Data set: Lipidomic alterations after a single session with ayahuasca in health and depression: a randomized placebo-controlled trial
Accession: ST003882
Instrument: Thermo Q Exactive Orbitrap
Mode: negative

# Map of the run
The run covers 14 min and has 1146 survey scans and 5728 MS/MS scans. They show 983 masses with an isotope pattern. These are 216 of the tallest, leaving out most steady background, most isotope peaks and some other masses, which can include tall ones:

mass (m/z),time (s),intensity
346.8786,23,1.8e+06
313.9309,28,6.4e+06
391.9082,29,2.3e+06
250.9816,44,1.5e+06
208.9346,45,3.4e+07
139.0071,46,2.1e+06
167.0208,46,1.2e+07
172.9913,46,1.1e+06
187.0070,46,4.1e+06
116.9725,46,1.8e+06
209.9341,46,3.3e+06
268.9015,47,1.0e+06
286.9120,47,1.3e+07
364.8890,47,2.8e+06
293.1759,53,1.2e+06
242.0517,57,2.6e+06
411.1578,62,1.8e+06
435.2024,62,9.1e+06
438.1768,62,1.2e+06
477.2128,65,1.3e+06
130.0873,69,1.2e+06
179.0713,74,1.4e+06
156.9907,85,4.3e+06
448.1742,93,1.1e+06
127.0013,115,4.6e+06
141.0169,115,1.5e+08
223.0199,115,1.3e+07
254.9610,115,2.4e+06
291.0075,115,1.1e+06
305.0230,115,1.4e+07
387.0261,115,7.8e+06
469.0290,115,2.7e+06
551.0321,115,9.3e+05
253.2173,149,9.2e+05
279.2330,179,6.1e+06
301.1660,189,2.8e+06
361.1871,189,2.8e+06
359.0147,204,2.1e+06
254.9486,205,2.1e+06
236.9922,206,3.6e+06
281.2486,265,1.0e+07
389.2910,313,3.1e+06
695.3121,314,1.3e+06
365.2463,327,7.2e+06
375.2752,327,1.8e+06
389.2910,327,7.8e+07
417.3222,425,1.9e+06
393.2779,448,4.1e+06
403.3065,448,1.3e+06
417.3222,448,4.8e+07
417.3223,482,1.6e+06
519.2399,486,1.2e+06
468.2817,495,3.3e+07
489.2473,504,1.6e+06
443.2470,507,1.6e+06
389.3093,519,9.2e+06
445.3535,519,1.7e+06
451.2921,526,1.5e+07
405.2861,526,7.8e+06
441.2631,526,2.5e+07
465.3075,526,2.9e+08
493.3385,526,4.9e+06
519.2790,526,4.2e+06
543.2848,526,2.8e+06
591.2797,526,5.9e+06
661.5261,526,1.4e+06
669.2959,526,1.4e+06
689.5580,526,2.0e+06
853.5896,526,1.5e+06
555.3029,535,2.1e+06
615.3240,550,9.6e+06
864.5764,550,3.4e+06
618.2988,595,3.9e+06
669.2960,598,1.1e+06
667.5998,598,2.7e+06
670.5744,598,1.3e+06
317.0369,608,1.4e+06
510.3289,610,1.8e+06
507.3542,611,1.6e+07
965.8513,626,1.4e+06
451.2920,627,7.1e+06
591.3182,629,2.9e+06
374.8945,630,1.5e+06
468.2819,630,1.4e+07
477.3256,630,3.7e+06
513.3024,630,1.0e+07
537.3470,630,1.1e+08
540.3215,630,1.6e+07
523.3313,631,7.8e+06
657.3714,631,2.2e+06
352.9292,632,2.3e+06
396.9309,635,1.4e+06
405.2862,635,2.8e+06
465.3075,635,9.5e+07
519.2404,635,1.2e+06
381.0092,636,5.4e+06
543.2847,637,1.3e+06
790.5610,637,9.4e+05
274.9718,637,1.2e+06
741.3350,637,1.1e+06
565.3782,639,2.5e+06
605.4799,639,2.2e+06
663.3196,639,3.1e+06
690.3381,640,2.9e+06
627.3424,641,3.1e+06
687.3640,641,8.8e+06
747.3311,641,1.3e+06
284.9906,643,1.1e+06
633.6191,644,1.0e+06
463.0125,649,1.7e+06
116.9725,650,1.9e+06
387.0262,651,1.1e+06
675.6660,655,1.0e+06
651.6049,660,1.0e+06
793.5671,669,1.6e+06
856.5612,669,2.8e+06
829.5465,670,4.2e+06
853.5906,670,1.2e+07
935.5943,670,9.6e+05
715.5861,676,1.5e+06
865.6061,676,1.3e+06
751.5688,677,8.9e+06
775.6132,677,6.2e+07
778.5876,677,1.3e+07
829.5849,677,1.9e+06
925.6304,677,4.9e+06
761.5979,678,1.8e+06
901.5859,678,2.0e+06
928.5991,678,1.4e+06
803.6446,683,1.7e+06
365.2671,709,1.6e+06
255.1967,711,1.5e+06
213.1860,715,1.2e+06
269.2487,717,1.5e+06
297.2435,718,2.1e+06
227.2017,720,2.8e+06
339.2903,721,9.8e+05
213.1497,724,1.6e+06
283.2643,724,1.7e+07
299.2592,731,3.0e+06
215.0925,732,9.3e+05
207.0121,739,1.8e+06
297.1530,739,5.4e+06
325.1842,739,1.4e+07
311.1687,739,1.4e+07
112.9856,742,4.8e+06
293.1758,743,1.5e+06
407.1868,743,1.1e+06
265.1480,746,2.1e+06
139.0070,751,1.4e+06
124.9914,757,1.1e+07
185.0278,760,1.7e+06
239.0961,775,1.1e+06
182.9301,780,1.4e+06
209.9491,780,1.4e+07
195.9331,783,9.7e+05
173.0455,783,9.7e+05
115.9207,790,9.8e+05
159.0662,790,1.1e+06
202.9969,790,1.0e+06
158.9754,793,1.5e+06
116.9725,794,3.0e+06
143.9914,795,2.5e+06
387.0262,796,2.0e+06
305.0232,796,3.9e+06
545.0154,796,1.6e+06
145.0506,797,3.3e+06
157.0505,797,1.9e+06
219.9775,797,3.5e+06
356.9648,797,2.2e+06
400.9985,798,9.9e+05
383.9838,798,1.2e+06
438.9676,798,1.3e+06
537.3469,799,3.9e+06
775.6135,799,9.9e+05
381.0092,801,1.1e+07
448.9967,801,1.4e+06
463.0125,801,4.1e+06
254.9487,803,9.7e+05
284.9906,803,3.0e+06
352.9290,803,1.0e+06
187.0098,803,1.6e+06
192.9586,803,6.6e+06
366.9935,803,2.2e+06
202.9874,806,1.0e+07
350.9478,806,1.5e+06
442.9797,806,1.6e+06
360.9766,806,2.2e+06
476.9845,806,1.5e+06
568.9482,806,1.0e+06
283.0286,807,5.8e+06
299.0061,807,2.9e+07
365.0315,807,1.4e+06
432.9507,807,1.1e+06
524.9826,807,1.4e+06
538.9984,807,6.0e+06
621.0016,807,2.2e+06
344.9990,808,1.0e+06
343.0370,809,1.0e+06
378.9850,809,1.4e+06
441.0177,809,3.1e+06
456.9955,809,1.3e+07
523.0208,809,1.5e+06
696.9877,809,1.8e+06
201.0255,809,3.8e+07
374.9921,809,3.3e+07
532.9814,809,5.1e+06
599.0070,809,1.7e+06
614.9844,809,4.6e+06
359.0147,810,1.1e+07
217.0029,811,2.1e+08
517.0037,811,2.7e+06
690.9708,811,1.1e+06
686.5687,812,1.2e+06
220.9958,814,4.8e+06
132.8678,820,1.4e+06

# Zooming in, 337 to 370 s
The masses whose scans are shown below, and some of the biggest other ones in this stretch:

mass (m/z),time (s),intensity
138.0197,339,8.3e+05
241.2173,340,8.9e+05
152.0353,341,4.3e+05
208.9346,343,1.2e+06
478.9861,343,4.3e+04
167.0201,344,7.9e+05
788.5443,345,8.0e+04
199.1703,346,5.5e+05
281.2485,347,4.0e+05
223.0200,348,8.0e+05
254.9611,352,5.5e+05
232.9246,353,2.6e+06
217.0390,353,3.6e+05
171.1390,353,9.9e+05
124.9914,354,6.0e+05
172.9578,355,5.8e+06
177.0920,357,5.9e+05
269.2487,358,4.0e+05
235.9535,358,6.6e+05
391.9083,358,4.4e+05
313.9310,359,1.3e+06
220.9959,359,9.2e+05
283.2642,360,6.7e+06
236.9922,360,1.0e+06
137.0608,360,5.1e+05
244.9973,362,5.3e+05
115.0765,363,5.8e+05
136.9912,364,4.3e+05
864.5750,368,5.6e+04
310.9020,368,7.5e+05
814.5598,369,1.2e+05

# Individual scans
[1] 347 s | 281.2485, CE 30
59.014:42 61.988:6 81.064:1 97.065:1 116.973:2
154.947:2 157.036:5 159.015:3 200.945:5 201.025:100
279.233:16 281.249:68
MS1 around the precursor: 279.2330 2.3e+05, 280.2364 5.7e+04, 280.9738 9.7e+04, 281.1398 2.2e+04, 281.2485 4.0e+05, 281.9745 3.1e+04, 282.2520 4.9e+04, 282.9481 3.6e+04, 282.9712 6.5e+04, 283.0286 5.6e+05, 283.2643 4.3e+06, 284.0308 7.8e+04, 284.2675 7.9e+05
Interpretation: Ion formula probably C18H33O2-.

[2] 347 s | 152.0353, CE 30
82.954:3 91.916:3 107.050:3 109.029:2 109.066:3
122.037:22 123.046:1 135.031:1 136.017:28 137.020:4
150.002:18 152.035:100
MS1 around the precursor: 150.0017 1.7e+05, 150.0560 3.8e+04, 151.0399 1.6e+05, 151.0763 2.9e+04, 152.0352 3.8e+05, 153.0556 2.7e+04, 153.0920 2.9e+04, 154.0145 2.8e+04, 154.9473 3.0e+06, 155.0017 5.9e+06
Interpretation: [M-H]- of C7H7NO3; a weak lead is 4-methyl-2-nitrophenol, Cc1ccc(O)c([N+](=O)[O-])c1 or something close to it.

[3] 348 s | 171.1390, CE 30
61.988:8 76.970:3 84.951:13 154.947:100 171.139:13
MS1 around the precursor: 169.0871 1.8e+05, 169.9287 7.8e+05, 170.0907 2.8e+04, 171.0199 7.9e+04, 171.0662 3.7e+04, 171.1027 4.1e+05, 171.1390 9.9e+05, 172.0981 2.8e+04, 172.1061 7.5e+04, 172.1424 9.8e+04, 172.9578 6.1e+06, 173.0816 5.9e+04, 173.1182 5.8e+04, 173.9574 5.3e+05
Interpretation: Ion C10H19O2-, likely [M-H]- of C10H20O2; structure open. Much of the strong signal is not assigned to this ion.

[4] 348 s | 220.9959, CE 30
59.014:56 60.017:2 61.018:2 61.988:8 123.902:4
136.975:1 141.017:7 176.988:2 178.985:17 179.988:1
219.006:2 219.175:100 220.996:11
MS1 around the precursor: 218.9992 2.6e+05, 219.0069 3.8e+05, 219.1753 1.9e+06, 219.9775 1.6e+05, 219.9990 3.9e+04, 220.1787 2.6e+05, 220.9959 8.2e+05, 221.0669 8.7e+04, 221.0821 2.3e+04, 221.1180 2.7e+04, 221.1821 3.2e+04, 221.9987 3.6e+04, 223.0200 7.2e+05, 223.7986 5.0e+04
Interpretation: Neutral losses: C2H2O to 178.985. By mass alone: 59.014 C2H3O2-.

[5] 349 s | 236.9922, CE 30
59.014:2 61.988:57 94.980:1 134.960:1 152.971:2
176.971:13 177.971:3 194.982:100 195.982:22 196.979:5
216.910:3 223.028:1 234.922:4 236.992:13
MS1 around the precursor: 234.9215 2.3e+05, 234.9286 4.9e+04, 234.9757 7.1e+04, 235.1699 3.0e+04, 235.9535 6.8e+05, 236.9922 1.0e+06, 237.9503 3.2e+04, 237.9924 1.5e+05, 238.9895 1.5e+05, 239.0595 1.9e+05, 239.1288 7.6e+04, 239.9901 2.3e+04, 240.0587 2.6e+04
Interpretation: Likely inorganic or metal-containing ion. Estimated probability 0.80.

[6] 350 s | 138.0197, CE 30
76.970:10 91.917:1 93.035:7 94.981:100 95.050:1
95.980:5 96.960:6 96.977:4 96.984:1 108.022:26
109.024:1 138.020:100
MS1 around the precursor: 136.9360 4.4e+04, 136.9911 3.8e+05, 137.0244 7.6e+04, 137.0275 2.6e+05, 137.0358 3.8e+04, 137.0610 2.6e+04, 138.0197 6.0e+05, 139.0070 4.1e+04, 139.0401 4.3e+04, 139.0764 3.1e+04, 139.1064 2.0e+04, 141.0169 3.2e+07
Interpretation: Composition C6H4NO3-; not identified further.

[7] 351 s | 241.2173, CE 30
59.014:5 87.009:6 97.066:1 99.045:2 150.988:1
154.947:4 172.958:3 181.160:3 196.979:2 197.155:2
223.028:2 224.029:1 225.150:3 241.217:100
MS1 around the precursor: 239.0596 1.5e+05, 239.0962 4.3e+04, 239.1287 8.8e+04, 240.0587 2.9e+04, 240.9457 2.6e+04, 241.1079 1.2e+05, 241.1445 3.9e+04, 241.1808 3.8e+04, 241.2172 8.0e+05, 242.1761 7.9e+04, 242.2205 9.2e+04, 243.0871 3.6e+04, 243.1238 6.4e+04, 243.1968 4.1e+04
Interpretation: Ion formula probably C15H29O2-.

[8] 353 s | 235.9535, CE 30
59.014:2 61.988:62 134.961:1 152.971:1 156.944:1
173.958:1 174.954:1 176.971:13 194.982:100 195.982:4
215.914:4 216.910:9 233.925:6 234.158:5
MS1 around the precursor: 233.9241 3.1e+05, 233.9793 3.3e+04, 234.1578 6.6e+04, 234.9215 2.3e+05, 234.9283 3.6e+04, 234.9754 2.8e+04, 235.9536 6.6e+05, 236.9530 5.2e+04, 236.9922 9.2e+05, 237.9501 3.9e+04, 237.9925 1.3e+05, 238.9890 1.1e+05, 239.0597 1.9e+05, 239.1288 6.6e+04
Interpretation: Likely inorganic or metal-containing ion. Estimated probability 0.80.

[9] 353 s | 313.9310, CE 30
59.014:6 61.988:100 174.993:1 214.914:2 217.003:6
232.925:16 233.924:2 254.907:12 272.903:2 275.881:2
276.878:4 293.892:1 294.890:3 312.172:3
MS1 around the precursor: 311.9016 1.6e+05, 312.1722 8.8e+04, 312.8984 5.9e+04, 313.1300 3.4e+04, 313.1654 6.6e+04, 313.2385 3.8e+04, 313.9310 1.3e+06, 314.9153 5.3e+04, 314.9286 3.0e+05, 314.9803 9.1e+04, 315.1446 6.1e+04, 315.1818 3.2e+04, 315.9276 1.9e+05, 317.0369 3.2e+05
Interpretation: Reads as salt cluster ion (C2H8NO8SNa3K-). Estimated probability 0.96.

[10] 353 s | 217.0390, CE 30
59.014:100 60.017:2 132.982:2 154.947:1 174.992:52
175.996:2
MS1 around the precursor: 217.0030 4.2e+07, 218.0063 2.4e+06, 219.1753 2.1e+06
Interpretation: Neutral losses: C3H6 to 174.992. By mass alone: 59.014 C2H3O2-. Formula candidates: C5H13O7S- 0.27. The spectrum may be mixed.

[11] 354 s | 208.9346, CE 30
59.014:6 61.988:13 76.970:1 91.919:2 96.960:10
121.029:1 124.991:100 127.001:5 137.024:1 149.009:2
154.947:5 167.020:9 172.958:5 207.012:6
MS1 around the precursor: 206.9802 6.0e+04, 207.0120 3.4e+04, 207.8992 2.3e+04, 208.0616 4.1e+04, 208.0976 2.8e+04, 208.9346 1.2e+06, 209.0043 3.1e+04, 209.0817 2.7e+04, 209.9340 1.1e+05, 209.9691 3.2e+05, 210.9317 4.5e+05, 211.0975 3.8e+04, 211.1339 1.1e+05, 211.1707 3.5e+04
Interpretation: Formula candidates: C5H3Cl2N2OS- 0.14.

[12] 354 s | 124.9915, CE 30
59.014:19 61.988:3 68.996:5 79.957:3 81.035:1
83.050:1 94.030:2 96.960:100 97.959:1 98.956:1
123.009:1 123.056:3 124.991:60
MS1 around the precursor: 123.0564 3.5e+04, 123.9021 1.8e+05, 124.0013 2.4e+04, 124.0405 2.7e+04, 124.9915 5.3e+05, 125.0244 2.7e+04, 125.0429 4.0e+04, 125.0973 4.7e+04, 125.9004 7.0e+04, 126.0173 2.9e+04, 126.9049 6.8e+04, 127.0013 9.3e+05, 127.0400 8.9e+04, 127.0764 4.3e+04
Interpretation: [M-H]- of C2H6O4S, probably Ethyl sulfate, CCOS(=O)(=O)O. Estimated probability 0.88. Likely class: Organic sulfuric acids and derivatives.
Structure candidates for C2H6O4S [M-H]-, most likely first: Ethyl sulfate, CCOS(=O)(=O)O, p=0.88; something else, p=0.12
Assigned peaks: 124.991 = C2H5O4S- precursor; 96.960 = HO4S- hydrogen sulfate; 59.014 = C2H3O2- loss of H2O2S

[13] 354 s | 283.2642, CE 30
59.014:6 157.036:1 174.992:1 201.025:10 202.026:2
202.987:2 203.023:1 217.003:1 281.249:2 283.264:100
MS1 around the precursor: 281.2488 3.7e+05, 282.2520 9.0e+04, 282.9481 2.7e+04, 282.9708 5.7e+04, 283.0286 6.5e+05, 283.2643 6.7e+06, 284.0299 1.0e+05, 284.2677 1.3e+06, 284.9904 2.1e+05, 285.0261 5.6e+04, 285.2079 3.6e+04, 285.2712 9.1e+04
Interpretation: Ion C18H35O2-, likely [M-H]- of C18H36O2; structure open.

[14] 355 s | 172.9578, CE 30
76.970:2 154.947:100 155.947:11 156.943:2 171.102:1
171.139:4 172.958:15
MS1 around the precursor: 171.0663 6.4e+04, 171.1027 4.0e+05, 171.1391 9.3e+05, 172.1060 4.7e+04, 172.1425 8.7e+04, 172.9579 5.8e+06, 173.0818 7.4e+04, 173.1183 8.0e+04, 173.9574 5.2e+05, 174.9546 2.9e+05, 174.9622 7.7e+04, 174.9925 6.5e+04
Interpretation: Neutral losses: H2O to 154.947. Formula candidates: C5H2ClN2OS- 0.57. The first would be C5H3ClN2OS as [M-H]-.

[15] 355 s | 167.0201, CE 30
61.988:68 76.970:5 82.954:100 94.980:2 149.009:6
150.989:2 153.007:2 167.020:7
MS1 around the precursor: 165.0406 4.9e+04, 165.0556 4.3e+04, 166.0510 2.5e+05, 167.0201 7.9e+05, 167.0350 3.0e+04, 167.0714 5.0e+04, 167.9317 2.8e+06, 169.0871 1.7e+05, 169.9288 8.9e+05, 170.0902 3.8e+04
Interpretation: Reads as magnesium adduct ion (MgC3H10NO3Cl-). Estimated probability 0.72.

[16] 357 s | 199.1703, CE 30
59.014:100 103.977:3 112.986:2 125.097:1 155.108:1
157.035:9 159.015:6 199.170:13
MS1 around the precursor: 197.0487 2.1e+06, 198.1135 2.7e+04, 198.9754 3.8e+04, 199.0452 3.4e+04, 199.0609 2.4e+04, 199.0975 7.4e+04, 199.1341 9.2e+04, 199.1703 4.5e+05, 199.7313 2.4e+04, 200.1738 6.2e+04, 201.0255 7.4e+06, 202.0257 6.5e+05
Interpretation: Ion C12H23O2-, likely [M-H]- of C12H24O2; structure open. Estimated probability 0.71.
Assigned peaks: 199.170 = C12H23O2- precursor; 59.014 = C2H3O2-

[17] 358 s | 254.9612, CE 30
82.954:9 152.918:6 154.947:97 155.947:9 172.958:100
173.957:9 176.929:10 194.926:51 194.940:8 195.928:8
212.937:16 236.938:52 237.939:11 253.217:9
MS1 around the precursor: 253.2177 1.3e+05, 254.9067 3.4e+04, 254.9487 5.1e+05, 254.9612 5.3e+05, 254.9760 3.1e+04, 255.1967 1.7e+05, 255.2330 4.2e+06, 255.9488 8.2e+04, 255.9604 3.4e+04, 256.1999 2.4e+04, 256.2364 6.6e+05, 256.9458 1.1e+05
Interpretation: Likely inorganic or metal-containing ion. Estimated probability 0.80. The spectrum may be mixed.

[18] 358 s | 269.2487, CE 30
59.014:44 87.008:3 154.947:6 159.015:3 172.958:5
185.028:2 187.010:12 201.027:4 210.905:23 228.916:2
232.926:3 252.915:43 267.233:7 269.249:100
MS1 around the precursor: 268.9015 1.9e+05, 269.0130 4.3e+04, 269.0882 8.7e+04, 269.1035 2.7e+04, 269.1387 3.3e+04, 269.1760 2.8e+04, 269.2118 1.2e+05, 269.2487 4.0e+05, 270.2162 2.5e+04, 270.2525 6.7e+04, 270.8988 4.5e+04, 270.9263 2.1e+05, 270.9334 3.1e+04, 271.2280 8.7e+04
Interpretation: Ion C17H33O2-, likely [M-H]- of C17H34O2; structure open. The spectrum may be mixed.

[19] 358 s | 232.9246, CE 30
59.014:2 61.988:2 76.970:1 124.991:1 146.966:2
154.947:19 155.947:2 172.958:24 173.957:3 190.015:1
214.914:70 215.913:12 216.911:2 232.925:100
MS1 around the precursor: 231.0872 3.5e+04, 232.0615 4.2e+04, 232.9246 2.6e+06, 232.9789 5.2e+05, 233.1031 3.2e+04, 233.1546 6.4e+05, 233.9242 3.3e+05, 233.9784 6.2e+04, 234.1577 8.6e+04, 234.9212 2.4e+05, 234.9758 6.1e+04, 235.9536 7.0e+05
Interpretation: Likely inorganic or metal-containing ion. Estimated probability 0.80.

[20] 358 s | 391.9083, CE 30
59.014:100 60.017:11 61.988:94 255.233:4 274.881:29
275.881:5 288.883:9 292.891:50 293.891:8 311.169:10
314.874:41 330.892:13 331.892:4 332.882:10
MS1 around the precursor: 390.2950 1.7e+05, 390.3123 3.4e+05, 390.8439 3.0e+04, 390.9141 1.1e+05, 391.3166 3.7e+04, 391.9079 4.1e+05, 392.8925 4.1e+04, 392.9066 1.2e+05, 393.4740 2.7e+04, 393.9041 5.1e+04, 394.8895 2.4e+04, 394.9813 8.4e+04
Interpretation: Likely inorganic or metal-containing ion. Estimated probability 0.80.

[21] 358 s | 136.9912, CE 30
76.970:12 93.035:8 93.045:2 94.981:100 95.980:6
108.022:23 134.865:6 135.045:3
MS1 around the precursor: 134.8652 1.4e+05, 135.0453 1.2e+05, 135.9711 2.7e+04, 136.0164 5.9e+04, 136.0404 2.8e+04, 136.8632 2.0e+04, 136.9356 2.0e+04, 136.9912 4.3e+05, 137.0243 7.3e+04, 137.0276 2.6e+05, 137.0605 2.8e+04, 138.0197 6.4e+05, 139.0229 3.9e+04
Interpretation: Likely inorganic or metal-containing ion. Estimated probability 0.80.

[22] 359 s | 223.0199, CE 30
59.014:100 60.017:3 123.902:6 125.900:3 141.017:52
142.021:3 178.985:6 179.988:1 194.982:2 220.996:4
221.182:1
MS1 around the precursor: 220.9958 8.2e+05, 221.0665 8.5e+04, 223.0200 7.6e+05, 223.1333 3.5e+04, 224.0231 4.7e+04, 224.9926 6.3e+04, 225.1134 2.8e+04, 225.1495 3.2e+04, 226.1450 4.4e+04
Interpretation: Reads as salt cluster ion (C6H9O6Na2-). Estimated probability 0.97.

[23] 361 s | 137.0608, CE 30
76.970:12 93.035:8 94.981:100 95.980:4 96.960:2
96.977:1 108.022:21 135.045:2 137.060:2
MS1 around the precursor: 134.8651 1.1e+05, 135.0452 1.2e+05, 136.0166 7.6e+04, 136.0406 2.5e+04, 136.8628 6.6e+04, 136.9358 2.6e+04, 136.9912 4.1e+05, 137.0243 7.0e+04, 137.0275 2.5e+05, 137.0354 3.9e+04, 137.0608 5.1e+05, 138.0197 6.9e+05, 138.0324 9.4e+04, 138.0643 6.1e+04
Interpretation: Composition C8H9O2-; not identified further. Much of the strong signal is not assigned to this ion. The spectrum may be mixed.

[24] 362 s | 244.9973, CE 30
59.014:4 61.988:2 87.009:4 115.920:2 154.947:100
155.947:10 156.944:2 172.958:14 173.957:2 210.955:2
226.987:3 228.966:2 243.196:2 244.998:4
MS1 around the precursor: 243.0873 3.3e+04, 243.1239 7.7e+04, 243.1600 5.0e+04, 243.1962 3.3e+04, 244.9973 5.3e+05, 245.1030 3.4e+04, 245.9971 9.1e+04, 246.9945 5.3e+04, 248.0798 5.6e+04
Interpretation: Likely inorganic or metal-containing ion. Estimated probability 0.80.

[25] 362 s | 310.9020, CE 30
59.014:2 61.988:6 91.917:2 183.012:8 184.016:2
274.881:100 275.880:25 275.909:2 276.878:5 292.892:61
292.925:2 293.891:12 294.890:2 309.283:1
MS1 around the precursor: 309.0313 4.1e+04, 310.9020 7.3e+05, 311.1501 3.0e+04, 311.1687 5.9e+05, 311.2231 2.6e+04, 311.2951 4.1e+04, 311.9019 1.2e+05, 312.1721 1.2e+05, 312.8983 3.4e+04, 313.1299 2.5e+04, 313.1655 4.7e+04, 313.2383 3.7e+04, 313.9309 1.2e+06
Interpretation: Likely inorganic or metal-containing ion. Estimated probability 0.80.

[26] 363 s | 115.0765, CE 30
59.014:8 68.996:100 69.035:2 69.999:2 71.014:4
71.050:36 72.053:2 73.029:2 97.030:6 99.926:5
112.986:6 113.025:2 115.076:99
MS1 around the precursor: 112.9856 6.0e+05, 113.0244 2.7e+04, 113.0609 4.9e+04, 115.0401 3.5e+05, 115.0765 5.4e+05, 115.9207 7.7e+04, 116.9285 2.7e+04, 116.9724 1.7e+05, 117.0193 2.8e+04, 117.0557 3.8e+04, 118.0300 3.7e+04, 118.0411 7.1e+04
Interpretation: Ion C6H11O2-, likely [M-H]- of C6H12O2; structure open.

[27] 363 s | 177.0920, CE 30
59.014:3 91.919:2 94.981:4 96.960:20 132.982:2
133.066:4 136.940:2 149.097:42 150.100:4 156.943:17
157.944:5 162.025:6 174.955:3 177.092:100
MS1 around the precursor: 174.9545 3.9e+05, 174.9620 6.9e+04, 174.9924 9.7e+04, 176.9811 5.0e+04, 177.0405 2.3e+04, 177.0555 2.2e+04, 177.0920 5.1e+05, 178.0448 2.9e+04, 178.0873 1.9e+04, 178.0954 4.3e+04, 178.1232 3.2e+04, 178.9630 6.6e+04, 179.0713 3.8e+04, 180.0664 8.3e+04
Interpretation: Ion C11H13O2-, likely [M-H]- of C11H14O2; structure open.

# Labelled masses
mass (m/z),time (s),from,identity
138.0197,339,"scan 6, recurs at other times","probably C6H4NO3- (perhaps background, or a peak's tail)"
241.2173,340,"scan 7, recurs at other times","tentatively C15H29O2- (perhaps background, or a peak's tail)"
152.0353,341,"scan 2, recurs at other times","tentatively 4-methyl-2-nitrophenol or an isomer, C7H7NO3 [M-H]- (perhaps background, or a peak's tail)"
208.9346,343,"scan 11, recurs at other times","no label (perhaps background, or a peak's tail)"
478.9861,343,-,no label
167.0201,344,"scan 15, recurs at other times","probably a magnesium adduct ion (perhaps background, or a peak's tail)"
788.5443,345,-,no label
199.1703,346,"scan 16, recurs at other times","probably C12H24O2 [M-H]- (perhaps background, or a peak's tail)"
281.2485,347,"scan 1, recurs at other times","tentatively C18H33O2- (perhaps background, or a peak's tail)"
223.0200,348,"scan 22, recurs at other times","probably a salt cluster ion (perhaps background, or a peak's tail)"
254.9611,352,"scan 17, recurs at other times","probably an inorganic or metal-containing ion (perhaps background, or a peak's tail)"
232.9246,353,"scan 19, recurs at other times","probably an inorganic or metal-containing ion (perhaps background, or a peak's tail)"
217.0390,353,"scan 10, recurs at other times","no label (perhaps background, or a peak's tail)"
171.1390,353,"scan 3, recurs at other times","probably C10H20O2 [M-H]- (the spectrum may be mixed) (perhaps background, or a peak's tail)"
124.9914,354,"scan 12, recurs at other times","likely Ethyl sulfate, C2H6O4S [M-H]- (perhaps background, or a peak's tail)"
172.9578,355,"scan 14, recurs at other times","no label (perhaps background, or a peak's tail)"
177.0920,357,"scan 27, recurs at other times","probably C11H14O2 [M-H]- (perhaps background, or a peak's tail)"
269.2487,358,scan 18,probably C17H34O2 [M-H]- (the spectrum may be mixed)
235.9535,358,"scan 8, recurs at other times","probably an inorganic or metal-containing ion (perhaps background, or a peak's tail)"
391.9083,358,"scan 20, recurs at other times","probably an inorganic or metal-containing ion (perhaps background, or a peak's tail)"
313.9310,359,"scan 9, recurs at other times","probably a salt cluster ion (perhaps background, or a peak's tail)"
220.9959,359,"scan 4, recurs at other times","no label (perhaps background, or a peak's tail)"
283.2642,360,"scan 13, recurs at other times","probably C18H36O2 [M-H]- (perhaps background, or a peak's tail)"
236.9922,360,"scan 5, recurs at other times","probably an inorganic or metal-containing ion (perhaps background, or a peak's tail)"
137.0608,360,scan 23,probably C8H9O2- (the spectrum may be mixed)
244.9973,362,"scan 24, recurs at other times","probably an inorganic or metal-containing ion (perhaps background, or a peak's tail)"
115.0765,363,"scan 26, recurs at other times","probably C6H12O2 [M-H]- (perhaps background, or a peak's tail)"
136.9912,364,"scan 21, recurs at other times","probably an inorganic or metal-containing ion (perhaps background, or a peak's tail)"
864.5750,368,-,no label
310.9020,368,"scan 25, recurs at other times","probably an inorganic or metal-containing ion (perhaps background, or a peak's tail)"
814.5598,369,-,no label